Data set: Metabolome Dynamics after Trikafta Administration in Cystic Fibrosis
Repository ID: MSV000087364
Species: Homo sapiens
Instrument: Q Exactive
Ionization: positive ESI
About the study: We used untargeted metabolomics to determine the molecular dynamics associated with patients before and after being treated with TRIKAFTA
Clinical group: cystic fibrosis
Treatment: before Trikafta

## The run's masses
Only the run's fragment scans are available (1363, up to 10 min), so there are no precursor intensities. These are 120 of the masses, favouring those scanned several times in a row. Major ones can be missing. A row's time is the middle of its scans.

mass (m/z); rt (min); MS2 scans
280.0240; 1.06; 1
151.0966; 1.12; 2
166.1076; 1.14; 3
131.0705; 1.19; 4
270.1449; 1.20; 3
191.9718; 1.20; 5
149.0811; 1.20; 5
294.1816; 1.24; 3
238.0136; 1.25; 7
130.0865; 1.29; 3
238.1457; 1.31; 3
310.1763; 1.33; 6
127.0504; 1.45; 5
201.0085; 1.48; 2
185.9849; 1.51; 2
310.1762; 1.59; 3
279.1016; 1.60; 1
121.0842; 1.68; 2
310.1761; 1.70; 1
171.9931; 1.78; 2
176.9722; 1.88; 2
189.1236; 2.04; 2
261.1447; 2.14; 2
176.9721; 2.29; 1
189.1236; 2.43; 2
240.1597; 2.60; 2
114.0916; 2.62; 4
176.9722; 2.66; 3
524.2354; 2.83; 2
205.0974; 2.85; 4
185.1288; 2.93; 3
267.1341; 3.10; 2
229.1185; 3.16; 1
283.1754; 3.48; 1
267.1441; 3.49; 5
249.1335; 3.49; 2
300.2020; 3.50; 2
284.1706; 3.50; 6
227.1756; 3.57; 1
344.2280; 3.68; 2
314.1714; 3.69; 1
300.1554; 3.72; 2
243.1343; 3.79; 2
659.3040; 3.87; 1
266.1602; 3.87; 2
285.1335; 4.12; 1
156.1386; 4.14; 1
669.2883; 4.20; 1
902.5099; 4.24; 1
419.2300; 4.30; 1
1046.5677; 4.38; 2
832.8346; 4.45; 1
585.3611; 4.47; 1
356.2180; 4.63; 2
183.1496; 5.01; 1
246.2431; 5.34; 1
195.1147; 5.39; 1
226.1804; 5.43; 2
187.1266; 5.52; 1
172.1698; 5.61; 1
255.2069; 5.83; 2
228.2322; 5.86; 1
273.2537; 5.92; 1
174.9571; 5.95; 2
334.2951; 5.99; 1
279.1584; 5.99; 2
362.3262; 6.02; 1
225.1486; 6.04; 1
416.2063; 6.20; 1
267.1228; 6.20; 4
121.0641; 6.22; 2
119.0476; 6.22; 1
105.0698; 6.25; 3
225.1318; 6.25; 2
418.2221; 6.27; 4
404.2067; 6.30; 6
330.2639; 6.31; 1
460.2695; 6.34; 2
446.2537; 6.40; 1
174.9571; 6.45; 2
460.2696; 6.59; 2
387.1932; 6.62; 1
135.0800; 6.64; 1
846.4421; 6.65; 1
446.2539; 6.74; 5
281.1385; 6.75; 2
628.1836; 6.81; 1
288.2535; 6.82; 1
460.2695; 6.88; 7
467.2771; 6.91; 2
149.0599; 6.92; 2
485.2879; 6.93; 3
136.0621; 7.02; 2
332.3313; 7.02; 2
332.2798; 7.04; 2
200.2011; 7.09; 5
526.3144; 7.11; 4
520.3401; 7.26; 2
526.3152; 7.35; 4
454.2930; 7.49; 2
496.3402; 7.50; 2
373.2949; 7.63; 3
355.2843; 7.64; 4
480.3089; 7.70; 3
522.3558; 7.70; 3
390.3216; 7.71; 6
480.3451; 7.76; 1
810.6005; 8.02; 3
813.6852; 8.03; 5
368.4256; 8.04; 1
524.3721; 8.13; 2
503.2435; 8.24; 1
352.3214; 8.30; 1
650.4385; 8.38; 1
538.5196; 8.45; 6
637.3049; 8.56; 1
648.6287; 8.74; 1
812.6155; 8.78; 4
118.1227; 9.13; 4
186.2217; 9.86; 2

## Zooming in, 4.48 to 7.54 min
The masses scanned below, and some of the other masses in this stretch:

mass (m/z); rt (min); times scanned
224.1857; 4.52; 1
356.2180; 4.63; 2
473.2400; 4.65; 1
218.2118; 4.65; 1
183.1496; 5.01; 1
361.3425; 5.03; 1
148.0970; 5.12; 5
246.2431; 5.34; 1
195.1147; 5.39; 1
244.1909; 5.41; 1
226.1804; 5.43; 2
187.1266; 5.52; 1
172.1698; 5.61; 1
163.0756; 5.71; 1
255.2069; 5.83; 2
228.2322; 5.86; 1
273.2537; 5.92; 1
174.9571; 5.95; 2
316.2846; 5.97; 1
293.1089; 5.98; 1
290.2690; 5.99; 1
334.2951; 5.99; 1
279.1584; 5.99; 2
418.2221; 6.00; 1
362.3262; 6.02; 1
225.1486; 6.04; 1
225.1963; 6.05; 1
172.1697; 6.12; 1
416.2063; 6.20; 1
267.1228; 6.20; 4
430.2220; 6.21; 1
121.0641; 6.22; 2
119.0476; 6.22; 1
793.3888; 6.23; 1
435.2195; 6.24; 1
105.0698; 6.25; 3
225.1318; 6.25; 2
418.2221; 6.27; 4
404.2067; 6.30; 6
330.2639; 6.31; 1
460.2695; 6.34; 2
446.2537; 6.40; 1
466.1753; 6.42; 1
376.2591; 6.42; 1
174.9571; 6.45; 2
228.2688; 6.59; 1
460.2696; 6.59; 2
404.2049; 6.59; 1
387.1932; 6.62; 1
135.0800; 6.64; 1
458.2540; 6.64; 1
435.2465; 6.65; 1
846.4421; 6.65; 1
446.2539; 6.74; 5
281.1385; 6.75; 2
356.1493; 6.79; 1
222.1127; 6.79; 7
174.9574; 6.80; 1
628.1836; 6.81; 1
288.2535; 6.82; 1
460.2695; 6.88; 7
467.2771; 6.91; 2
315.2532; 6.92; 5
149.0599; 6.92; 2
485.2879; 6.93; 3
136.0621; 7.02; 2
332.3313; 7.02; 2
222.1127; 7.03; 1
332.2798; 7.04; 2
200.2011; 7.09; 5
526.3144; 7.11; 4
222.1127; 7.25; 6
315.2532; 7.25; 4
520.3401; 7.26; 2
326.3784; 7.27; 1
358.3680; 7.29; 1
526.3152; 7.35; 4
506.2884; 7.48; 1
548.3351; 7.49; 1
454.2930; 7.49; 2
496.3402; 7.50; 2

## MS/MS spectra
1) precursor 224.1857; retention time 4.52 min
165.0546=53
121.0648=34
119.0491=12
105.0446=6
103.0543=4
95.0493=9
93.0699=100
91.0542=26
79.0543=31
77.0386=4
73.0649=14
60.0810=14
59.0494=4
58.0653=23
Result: Best ion formula, uncertain: C10H26NO4+.
Peak formulas, by exact mass:
- 73.0649 C4H9O+
- 79.0543 C6H7+
- 91.0542 C7H7+
- 93.0699 C7H9+
- 95.0493 C6H7O+

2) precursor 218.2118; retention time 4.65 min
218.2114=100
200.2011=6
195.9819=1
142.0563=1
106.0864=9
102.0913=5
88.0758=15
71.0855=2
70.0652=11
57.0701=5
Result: Tentatively 2-[2-hydroxyethyl(octyl)amino]ethanol, CCCCCCCCN(CCO)CCO (C12H27NO2, [M+H]+).
Structure candidates, most likely first:
- 2-[2-hydroxyethyl(octyl)amino]ethanol, CCCCCCCCN(CCO)CCO as [M+H]+ (60%)
- Dodecanoic acid, CCCCCCCCCCCC(=O)O as [M+NH4]+ (7%)
- none of these (33%)
Peak formulas, by exact mass:
- 57.0701 C4H9+
- 70.0652 C4H8N+
- 71.0855 C5H11+
- 88.0758 C4H10NO+
- 102.0913 C5H12NO+
- 106.0864 C4H12NO2+
- 200.2011 C12H26NO+
- 218.2114 C12H28NO2+ precursor

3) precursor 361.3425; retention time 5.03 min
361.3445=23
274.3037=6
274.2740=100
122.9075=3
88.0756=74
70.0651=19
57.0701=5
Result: Formula candidates: C20H45N2O3+, score 0.85. If C20H45N2O3+: assigned ions: 274.2740 C16H36NO2+, 88.0756 C4H10NO+, 70.0651 C4H8N+, 57.0701 C4H9+.

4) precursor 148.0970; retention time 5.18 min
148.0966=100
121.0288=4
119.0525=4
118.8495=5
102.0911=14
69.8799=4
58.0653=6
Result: Composition C6H14NO3+; not identified further. This scan alone may not settle the call.
Peak formulas, by exact mass:
- 58.0653 C3H8N+
- 102.0911 C5H12NO+
- 148.0966 C6H14NO3+ precursor

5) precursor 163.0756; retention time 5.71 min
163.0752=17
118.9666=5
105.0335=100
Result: Ion C10H11O2+, likely [M+H]+ of C10H10O2; structure open. This scan alone may not settle the call.
Structure candidates for C10H10O2 [M+H]+, most likely first:
- Allyl benzoate, C=CCOC(=O)c1ccccc1 (28%)
- Benzoylacetone, CC(=O)CC(=O)c1ccccc1 (8%)
- 1-(7-methoxycyclohepta-1,3,4,6-tetraen-1-yl)ethanone, COC1=CC=C=CC=C1C(C)=O (7%)
- none of these (57%)
Peak formulas, by exact mass:
- 105.0335 C7H5O+
- 163.0752 C10H11O2+ precursor

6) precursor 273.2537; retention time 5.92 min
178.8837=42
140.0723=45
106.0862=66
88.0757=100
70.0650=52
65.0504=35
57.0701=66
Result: Best ion formula, uncertain: C15H33N2O2+.
Peak formulas, by exact mass:
- 57.0701 C4H9+
- 70.0650 C4H8N+
- 88.0757 C4H10NO+
- 106.0862 C4H12NO2+

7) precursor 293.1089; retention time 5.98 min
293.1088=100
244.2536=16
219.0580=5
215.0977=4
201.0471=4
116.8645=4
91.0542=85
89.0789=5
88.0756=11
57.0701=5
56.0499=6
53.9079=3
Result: Likely Benzyldiphenylphosphine oxide, O=P(Cc1ccccc1)(c1ccccc1)c1ccccc1 (C19H17OP, [M+H]+).

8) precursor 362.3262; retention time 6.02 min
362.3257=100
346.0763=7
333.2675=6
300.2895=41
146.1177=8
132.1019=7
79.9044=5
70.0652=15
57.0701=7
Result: Tentatively CCCCCCCCCCCCN(CCOCCO)CCOCCO or a related isomer (C20H43NO4, [M+H]+). Class: Organonitrogen compounds.
Peak formulas, by exact mass:
- 57.0701 C4H9+
- 70.0652 C4H8N+
- 132.1019 C6H14NO2+
- 146.1177 C7H16NO2+
- 300.2895 C18H38NO2+
- 362.3257 C20H44NO4+ precursor

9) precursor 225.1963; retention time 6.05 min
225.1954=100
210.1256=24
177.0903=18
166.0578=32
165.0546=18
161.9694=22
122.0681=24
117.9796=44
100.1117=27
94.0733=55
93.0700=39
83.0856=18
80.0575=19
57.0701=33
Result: Composition C13H25N2O+; not identified further.

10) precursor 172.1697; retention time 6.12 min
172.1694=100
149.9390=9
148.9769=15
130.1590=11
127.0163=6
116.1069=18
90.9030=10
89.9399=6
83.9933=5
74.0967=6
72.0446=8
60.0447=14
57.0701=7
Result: Tentatively N,N-Dibutylacetamide, CCCCN(CCCC)C(C)=O (C10H21NO, [M+H]+). Class: Carboxylic acids and derivatives.
Structure candidates for C10H21NO [M+H]+, most likely first:
- N,N-Dibutylacetamide, CCCCN(CCCC)C(C)=O (63%)
- none of these (37%)
Peak formulas, by exact mass:
- 57.0701 C4H9+
- 60.0447 C2H6NO+
- 72.0446 C3H6NO+
- 74.0967 C4H12N+
- 116.1069 C6H14NO+
- 130.1590 C8H20N+
- 172.1694 C10H22NO+ precursor

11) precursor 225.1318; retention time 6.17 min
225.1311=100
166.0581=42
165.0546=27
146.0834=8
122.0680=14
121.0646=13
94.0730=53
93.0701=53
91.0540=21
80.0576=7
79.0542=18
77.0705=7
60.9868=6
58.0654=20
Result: Mass differences fit C3H9N to 166.0581. Fragments with one fitting formula: 121.0646 C8H9O+, 93.0701 C7H9+, 91.0540 C7H7+, 79.0542 C6H7+, 77.0705 C2H9N2O+, 58.0654 C3H8N+. Commonly read as 91.0540 (benzyl or tropylium), though other structures fit.

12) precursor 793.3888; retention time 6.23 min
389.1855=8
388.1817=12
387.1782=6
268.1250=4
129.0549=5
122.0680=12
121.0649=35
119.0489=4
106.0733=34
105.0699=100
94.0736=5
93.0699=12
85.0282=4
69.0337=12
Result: Fragments with one fitting formula: 121.0649 C8H9O+, 105.0699 C8H9+, 93.0699 C7H9+, 69.0337 C4H5O+.

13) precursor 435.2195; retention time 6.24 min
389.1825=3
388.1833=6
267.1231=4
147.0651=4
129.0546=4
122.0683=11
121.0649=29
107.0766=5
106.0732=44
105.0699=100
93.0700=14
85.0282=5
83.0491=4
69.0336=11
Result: Fragments with one fitting formula: 121.0649 C8H9O+, 105.0699 C8H9+, 93.0700 C7H9+, 69.0336 C4H5O+.

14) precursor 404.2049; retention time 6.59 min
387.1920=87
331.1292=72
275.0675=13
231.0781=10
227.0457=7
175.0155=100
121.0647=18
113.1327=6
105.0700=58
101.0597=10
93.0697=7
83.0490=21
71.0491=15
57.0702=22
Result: Ion C22H30NO6+, likely [M+NH4]+ of C22H26O6; structure open. Some main peaks are unassigned, so the spectrum may be mixed.

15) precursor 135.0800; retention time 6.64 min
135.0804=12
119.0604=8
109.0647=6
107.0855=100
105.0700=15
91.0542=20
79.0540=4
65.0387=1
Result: Ion C9H11O+, likely [M+H]+ of C9H10O; structure open. Class: Benzene and substituted derivatives.
Structure candidates for C9H10O [M+H]+, most likely first:
- 3,4-Dimethylbenzaldehyde, Cc1ccc(C=O)cc1C (15%)
- 2,4-Dimethylbenzaldehyde, Cc1ccc(C=O)c(C)c1 (7%)
- 3,5-Dimethylbenzaldehyde, Cc1cc(C)cc(C=O)c1 (4%)
- none of these (74%)
Peak formulas, by exact mass:
- 79.0540 C6H7+
- 91.0542 C7H7+
- 105.0700 C8H9+
- 107.0855 C8H11+
- 109.0647 C7H9O+
- 135.0804 C9H11O+ precursor

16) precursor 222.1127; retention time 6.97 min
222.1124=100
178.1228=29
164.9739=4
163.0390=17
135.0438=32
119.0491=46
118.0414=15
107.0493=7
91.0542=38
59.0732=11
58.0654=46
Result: Composition C12H16NO3+; not identified further.
Peak formulas, by exact mass:
- 58.0654 C3H8N+
- 91.0542 C7H7+
- 107.0493 C7H7O+
- 118.0414 C8H6O+•
- 119.0491 C8H7O+
- 135.0438 C8H7O2+
- 163.0390 C9H7O3+
- 178.1228 C11H16NO+
- 222.1124 C12H16NO3+ precursor

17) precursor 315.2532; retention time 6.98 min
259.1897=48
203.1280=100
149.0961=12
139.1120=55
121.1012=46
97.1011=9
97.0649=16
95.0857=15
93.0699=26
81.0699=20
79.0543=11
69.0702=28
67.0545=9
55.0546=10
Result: [M+H]+ of Dibutyl sebacate (C18H34O4); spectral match. C(CCCCCC(=O)OCCCC)CCC(=O)OCCCC No standard was run, so an isomer is possible.
Peak formulas, by exact mass:
- 55.0546 C4H7+
- 67.0545 C5H7+
- 69.0702 C5H9+
- 79.0543 C6H7+
- 81.0699 C6H9+
- 93.0699 C7H9+
- 95.0857 C7H11+
- 97.0649 C6H9O+
- 97.1011 C7H13+
- 121.1012 C9H13+
- 139.1120 C9H15O+
- 149.0961 C10H13O+
- 203.1280 C10H19O4+
- 259.1897 C14H27O4+ (piece *OC(=O)CCCCCCCCC(=O)OCCCC)

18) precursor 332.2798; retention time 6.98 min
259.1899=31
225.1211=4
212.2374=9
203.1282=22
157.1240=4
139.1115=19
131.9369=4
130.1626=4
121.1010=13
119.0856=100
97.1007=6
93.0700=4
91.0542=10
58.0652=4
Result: Composition C18H38NO4+; not identified further.
Peak formulas, by exact mass:
- 91.0542 C7H7+
- 93.0700 C7H9+
- 97.1007 C7H13+
- 119.0856 C9H11+
- 121.1010 C9H13+
- 139.1115 C9H15O+
- 203.1282 C10H19O4+
- 212.2374 C14H30N+
- 259.1899 C14H27O4+

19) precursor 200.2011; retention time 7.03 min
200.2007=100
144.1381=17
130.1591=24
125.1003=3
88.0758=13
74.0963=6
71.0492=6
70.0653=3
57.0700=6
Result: Ion C12H26NO+, likely [M+H]+ of C12H25NO; structure open.
Structure candidates for C12H25NO [M+H]+, most likely first:
- N,N-dibutylbutanamide, CCCCN(CCCC)C(=O)CCC (47%)
- none of these (53%)
Peak formulas, by exact mass:
- 57.0700 C4H9+
- 70.0653 C4H8N+
- 71.0492 C4H7O+
- 74.0963 C4H12N+
- 88.0758 C4H10NO+
- 130.1591 C8H20N+
- 144.1381 C8H18NO+
- 200.2007 C12H26NO+ precursor

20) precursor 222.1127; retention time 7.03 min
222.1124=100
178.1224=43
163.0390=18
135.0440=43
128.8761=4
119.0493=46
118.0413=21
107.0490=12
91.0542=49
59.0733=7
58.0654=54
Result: Composition C12H16NO3+; not identified further.
Peak formulas, by exact mass:
- 58.0654 C3H8N+
- 91.0542 C7H7+
- 107.0490 C7H7O+
- 118.0413 C8H6O+•
- 119.0493 C8H7O+
- 135.0440 C8H7O2+
- 163.0390 C9H7O3+
- 178.1224 C11H16NO+
- 222.1124 C12H16NO3+ precursor

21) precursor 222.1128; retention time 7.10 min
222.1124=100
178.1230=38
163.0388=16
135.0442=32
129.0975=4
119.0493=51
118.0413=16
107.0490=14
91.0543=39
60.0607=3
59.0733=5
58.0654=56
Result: Composition C12H16NO3+; not identified further.
Peak formulas, by exact mass:
- 58.0654 C3H8N+
- 91.0543 C7H7+
- 107.0490 C7H7O+
- 118.0413 C8H6O+•
- 119.0493 C8H7O+
- 135.0442 C8H7O2+
- 163.0388 C9H7O3+
- 178.1230 C11H16NO+
- 222.1124 C12H16NO3+ precursor

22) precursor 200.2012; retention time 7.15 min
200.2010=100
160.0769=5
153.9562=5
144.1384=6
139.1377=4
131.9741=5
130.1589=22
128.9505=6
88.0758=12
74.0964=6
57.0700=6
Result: Ion C12H26NO+, likely [M+H]+ of C12H25NO; structure open.
Structure candidates for C12H25NO [M+H]+, most likely first:
- N,N-dibutylbutanamide, CCCCN(CCCC)C(=O)CCC (47%)
- none of these (53%)
Peak formulas, by exact mass:
- 57.0700 C4H9+
- 74.0964 C4H12N+
- 88.0758 C4H10NO+
- 130.1589 C8H20N+
- 144.1384 C8H18NO+
- 200.2010 C12H26NO+ precursor

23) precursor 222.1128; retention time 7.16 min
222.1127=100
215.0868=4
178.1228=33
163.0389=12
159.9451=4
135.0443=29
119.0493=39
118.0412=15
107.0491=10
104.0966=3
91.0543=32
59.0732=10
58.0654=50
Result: Composition C12H16NO3+; not identified further.
Peak formulas, by exact mass:
- 58.0654 C3H8N+
- 91.0543 C7H7+
- 107.0491 C7H7O+
- 118.0412 C8H6O+•
- 119.0493 C8H7O+
- 135.0443 C8H7O2+
- 163.0389 C9H7O3+
- 178.1228 C11H16NO+
- 222.1127 C12H16NO3+ precursor

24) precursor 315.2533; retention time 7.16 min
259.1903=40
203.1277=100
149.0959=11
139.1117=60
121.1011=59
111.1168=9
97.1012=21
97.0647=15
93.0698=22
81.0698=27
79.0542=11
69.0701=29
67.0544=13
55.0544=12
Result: Putatively Dibutyl sebacate (C18H34O4, [M+H]+): CCCCOC(=O)CCCCCCCCC(=O)OCCCC Isomers are not excluded.
Peak formulas, by exact mass:
- 55.0544 C4H7+
- 67.0544 C5H7+
- 69.0701 C5H9+
- 79.0542 C6H7+
- 81.0698 C6H9+
- 93.0698 C7H9+
- 97.0647 C6H9O+
- 97.1012 C7H13+
- 111.1168 C8H15+
- 121.1011 C9H13+
- 139.1117 C9H15O+
- 149.0959 C10H13O+
- 203.1277 C10H19O4+
- 259.1903 C14H27O4+ (piece *OC(=O)CCCCCCCCC(=O)OCCCC)

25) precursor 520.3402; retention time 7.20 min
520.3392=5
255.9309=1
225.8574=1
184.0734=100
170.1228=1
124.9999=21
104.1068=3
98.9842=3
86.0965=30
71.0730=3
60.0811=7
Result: LPC 18:2, C26H50NO7P, [M+H]+; lysophosphatidylcholine by its class-specific fragments. The chain is known only by its carbons and double bonds.
Peak formulas, by exact mass:
- 60.0811 C3H10N+
- 86.0965 C5H12N+
- 124.9999 C2H6O4P+
- 184.0734 C5H15NO4P+
- 520.3392 C26H51NO7P+ precursor

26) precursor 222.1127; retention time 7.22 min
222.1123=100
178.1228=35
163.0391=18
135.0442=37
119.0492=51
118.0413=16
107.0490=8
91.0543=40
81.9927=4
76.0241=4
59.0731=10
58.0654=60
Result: Composition C12H16NO3+; not identified further.
Peak formulas, by exact mass:
- 58.0654 C3H8N+
- 81.9927 C3NO2+
- 91.0543 C7H7+
- 107.0490 C7H7O+
- 118.0413 C8H6O+•
- 119.0492 C8H7O+
- 135.0442 C8H7O2+
- 163.0391 C9H7O3+
- 178.1228 C11H16NO+
- 222.1123 C12H16NO3+ precursor

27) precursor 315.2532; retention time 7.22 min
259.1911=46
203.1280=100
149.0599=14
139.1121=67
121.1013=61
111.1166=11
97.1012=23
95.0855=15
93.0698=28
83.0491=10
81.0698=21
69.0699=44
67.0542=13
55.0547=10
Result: Level 2: Dibutyl sebacate | C18H34O4 | [M+H]+ | CCCCOC(=O)CCCCCCCCC(=O)OCCCC Isomers are not excluded.
Peak formulas, by exact mass:
- 55.0547 C4H7+
- 67.0542 C5H7+
- 69.0699 C5H9+
- 81.0698 C6H9+
- 83.0491 C5H7O+
- 93.0698 C7H9+
- 95.0855 C7H11+
- 97.1012 C7H13+
- 111.1166 C8H15+
- 121.1013 C9H13+
- 139.1121 C9H15O+
- 203.1280 C10H19O4+
- 259.1911 C14H27O4+ (piece *OC(=O)CCCCCCCCC(=O)OCCCC)

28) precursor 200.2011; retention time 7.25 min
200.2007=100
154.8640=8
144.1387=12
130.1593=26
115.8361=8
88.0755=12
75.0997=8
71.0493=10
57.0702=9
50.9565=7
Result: Ion C12H26NO+, likely [M+H]+ of C12H25NO; structure open.
Structure candidates for C12H25NO [M+H]+, most likely first:
- N,N-dibutylbutanamide, CCCCN(CCCC)C(=O)CCC (47%)
- none of these (53%)
Peak formulas, by exact mass:
- 57.0702 C4H9+
- 71.0493 C4H7O+
- 88.0755 C4H10NO+
- 130.1593 C8H20N+
- 144.1387 C8H18NO+
- 200.2007 C12H26NO+ precursor

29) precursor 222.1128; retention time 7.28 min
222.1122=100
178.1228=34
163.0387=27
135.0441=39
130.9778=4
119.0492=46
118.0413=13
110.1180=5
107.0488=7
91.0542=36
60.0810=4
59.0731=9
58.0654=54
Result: Composition C12H16NO3+; not identified further.
Peak formulas, by exact mass:
- 58.0654 C3H8N+
- 60.0810 C3H10N+
- 91.0542 C7H7+
- 107.0488 C7H7O+
- 118.0413 C8H6O+•
- 119.0492 C8H7O+
- 135.0441 C8H7O2+
- 163.0387 C9H7O3+
- 178.1228 C11H16NO+
- 222.1122 C12H16NO3+ precursor

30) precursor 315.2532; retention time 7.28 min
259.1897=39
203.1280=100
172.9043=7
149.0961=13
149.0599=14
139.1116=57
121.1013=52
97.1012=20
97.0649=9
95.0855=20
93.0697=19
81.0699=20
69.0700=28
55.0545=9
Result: Putatively Dibutyl sebacate (C18H34O4, [M+H]+): O(CCCC)C(=O)CCCCCCCCC(=O)OCCCC.
Peak formulas, by exact mass:
- 55.0545 C4H7+
- 69.0700 C5H9+
- 81.0699 C6H9+
- 93.0697 C7H9+
- 95.0855 C7H11+
- 97.0649 C6H9O+
- 97.1012 C7H13+
- 121.1013 C9H13+
- 139.1116 C9H15O+
- 149.0961 C10H13O+
- 203.1280 C10H19O4+
- 259.1897 C14H27O4+ (piece *OC(=O)CCCCCCCCC(=O)OCCCC)

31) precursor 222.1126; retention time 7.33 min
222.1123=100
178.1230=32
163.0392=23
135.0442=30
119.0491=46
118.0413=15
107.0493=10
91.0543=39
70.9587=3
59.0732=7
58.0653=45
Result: Composition C12H16NO3+; not identified further.
Peak formulas, by exact mass:
- 58.0653 C3H8N+
- 91.0543 C7H7+
- 107.0493 C7H7O+
- 118.0413 C8H6O+•
- 119.0491 C8H7O+
- 135.0442 C8H7O2+
- 163.0392 C9H7O3+
- 178.1230 C11H16NO+
- 222.1123 C12H16NO3+ precursor

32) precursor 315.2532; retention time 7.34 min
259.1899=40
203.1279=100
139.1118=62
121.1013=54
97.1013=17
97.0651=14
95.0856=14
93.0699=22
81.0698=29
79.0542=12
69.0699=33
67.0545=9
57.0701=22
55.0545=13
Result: Level 2: Dibutyl sebacate | C18H34O4 | [M+H]+ | CCCCOC(=O)CCCCCCCCC(=O)OCCCC A positional isomer or stereoisomer could give the same spectrum.
Peak formulas, by exact mass:
- 55.0545 C4H7+
- 57.0701 C4H9+ (piece *CCCC)
- 67.0545 C5H7+
- 69.0699 C5H9+
- 79.0542 C6H7+
- 81.0698 C6H9+
- 93.0699 C7H9+
- 95.0856 C7H11+
- 97.0651 C6H9O+
- 97.1013 C7H13+
- 121.1013 C9H13+
- 139.1118 C9H15O+
- 203.1279 C10H19O4+
- 259.1899 C14H27O4+ (piece *OC(=O)CCCCCCCCC(=O)OCCCC)

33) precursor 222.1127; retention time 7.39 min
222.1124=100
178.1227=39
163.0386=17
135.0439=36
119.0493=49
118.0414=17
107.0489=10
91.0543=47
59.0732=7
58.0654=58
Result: Composition C12H16NO3+; not identified further.
Peak formulas, by exact mass:
- 58.0654 C3H8N+
- 91.0543 C7H7+
- 107.0489 C7H7O+
- 118.0414 C8H6O+•
- 119.0493 C8H7O+
- 135.0439 C8H7O2+
- 163.0386 C9H7O3+
- 178.1227 C11H16NO+
- 222.1124 C12H16NO3+ precursor

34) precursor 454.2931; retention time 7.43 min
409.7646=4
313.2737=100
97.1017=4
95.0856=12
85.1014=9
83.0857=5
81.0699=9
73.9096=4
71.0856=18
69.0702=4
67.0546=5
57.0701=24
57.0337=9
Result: Level 3: LPE 16:0 | C21H44NO7P | [M+H]+. Branching and the place of the chain on the backbone are not determined.
Peak formulas, by exact mass:
- 57.0337 C3H5O+
- 57.0701 C4H9+
- 67.0546 C5H7+
- 71.0856 C5H11+
- 81.0699 C6H9+
- 83.0857 C6H11+
- 85.1014 C6H13+
- 95.0856 C7H11+
- 97.1017 C7H13+
- 313.2737 C19H37O3+

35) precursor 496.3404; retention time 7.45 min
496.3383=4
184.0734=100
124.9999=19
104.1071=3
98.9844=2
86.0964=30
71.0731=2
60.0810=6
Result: Level 3: LPC 16:0 | C24H50NO7P | [M+H]+. Branching and the place of the chain on the backbone are not determined.
Peak formulas, by exact mass:
- 60.0810 C3H10N+
- 86.0964 C5H12N+
- 124.9999 C2H6O4P+
- 184.0734 C5H15NO4P+
- 496.3383 C24H51NO7P+ precursor

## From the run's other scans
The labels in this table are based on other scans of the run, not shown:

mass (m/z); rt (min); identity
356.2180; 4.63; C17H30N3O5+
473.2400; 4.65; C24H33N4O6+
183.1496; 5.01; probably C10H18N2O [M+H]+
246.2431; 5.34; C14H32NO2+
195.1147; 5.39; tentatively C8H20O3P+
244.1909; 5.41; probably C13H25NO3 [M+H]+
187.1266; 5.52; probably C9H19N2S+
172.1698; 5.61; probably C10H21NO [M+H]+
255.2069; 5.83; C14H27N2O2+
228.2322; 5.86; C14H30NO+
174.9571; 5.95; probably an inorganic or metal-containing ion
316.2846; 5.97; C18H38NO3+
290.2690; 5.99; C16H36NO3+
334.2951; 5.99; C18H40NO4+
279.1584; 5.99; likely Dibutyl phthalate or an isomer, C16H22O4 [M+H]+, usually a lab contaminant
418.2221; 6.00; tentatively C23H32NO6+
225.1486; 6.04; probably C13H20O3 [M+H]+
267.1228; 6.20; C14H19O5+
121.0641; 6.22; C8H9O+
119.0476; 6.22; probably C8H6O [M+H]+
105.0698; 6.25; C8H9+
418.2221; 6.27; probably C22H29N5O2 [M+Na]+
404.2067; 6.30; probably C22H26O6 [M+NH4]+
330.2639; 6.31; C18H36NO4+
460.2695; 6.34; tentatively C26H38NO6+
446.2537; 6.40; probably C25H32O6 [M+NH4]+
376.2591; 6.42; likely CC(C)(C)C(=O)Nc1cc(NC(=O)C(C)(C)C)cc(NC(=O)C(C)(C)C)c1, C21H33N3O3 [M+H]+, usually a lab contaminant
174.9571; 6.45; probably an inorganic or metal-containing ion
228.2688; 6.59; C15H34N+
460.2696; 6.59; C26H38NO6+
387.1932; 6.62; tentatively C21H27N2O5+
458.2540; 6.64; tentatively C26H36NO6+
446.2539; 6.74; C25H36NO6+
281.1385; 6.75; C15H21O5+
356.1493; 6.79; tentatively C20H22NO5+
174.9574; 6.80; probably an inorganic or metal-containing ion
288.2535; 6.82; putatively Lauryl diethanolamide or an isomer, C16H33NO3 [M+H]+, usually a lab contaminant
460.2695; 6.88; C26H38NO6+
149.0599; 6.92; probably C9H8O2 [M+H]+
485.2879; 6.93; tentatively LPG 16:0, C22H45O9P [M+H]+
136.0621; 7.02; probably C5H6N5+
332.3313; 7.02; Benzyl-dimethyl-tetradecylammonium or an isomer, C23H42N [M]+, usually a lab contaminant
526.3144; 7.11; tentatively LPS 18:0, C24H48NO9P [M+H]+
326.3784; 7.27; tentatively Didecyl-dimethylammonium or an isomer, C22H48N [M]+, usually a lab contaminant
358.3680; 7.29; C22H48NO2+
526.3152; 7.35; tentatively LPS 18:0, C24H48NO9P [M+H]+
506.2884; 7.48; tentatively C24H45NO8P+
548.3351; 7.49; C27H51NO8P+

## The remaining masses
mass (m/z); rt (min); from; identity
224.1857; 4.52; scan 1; tentatively C10H26NO4+
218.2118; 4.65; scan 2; tentatively 2-[2-hydroxyethyl(octyl)amino]ethanol, C12H27NO2 [M+H]+, usually a lab contaminant
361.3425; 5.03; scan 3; unlabelled
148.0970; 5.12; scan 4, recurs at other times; probably C6H14NO3+ (perhaps background, or a peak's tail)
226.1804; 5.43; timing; probably [M+H-H2O]+ of the molecule that gives 244.1909 (C13H25NO3)
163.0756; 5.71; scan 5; probably C10H10O2 [M+H]+
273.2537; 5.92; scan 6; tentatively C15H33N2O2+
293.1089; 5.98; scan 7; likely Benzyldiphenylphosphine oxide, C19H17OP [M+H]+, usually a lab contaminant
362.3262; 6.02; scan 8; tentatively CCCCCCCCCCCCN(CCOCCO)CCOCCO or an isomer, C20H43NO4 [M+H]+, usually a lab contaminant
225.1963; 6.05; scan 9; probably C13H25N2O+
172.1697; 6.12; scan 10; tentatively N,N-Dibutylacetamide, C10H21NO [M+H]+, usually a lab contaminant
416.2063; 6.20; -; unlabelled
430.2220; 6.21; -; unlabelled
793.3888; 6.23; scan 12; unlabelled
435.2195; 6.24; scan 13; unlabelled
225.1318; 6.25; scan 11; unlabelled
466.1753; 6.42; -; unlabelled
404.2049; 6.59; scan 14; probably C22H26O6 [M+NH4]+ (the spectrum may be mixed)
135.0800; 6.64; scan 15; probably C9H10O [M+H]+
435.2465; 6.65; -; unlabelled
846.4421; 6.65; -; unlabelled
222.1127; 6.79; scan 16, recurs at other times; C12H16NO3+ (perhaps background, or a peak's tail)
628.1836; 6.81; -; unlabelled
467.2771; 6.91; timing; probably [M+H-H2O]+ of the molecule that gives 485.2879 (tentatively LPG 16:0)
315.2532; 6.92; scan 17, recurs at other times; putatively Dibutyl sebacate, C18H34O4 [M+H]+, usually a lab contaminant (perhaps background, or a peak's tail)
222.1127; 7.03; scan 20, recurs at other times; C12H16NO3+ (perhaps background, or a peak's tail)
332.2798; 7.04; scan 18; C18H38NO4+
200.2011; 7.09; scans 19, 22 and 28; probably C12H25NO [M+H]+
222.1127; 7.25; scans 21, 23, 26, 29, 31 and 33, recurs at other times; C12H16NO3+ (perhaps background, or a peak's tail)
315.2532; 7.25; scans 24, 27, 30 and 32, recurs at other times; putatively Dibutyl sebacate, C18H34O4 [M+H]+, usually a lab contaminant (perhaps background, or a peak's tail)
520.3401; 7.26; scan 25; LPC 18:2, C26H50NO7P [M+H]+
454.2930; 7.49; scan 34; LPE 16:0, C21H44NO7P [M+H]+
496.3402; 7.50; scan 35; LPC 16:0, C24H50NO7P [M+H]+

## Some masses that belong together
- At 5.41 min, 2 masses probably come from one molecule, C13H25NO3: 244.1909 [M+H]+ and 226.1804 [M+H-H2O]+.
- At 6.93 min, 2 masses probably come from one molecule, tentatively LPG 16:0 (C22H45O9P): 485.2879 [M+H]+ and 467.2771 [M+H-H2O]+.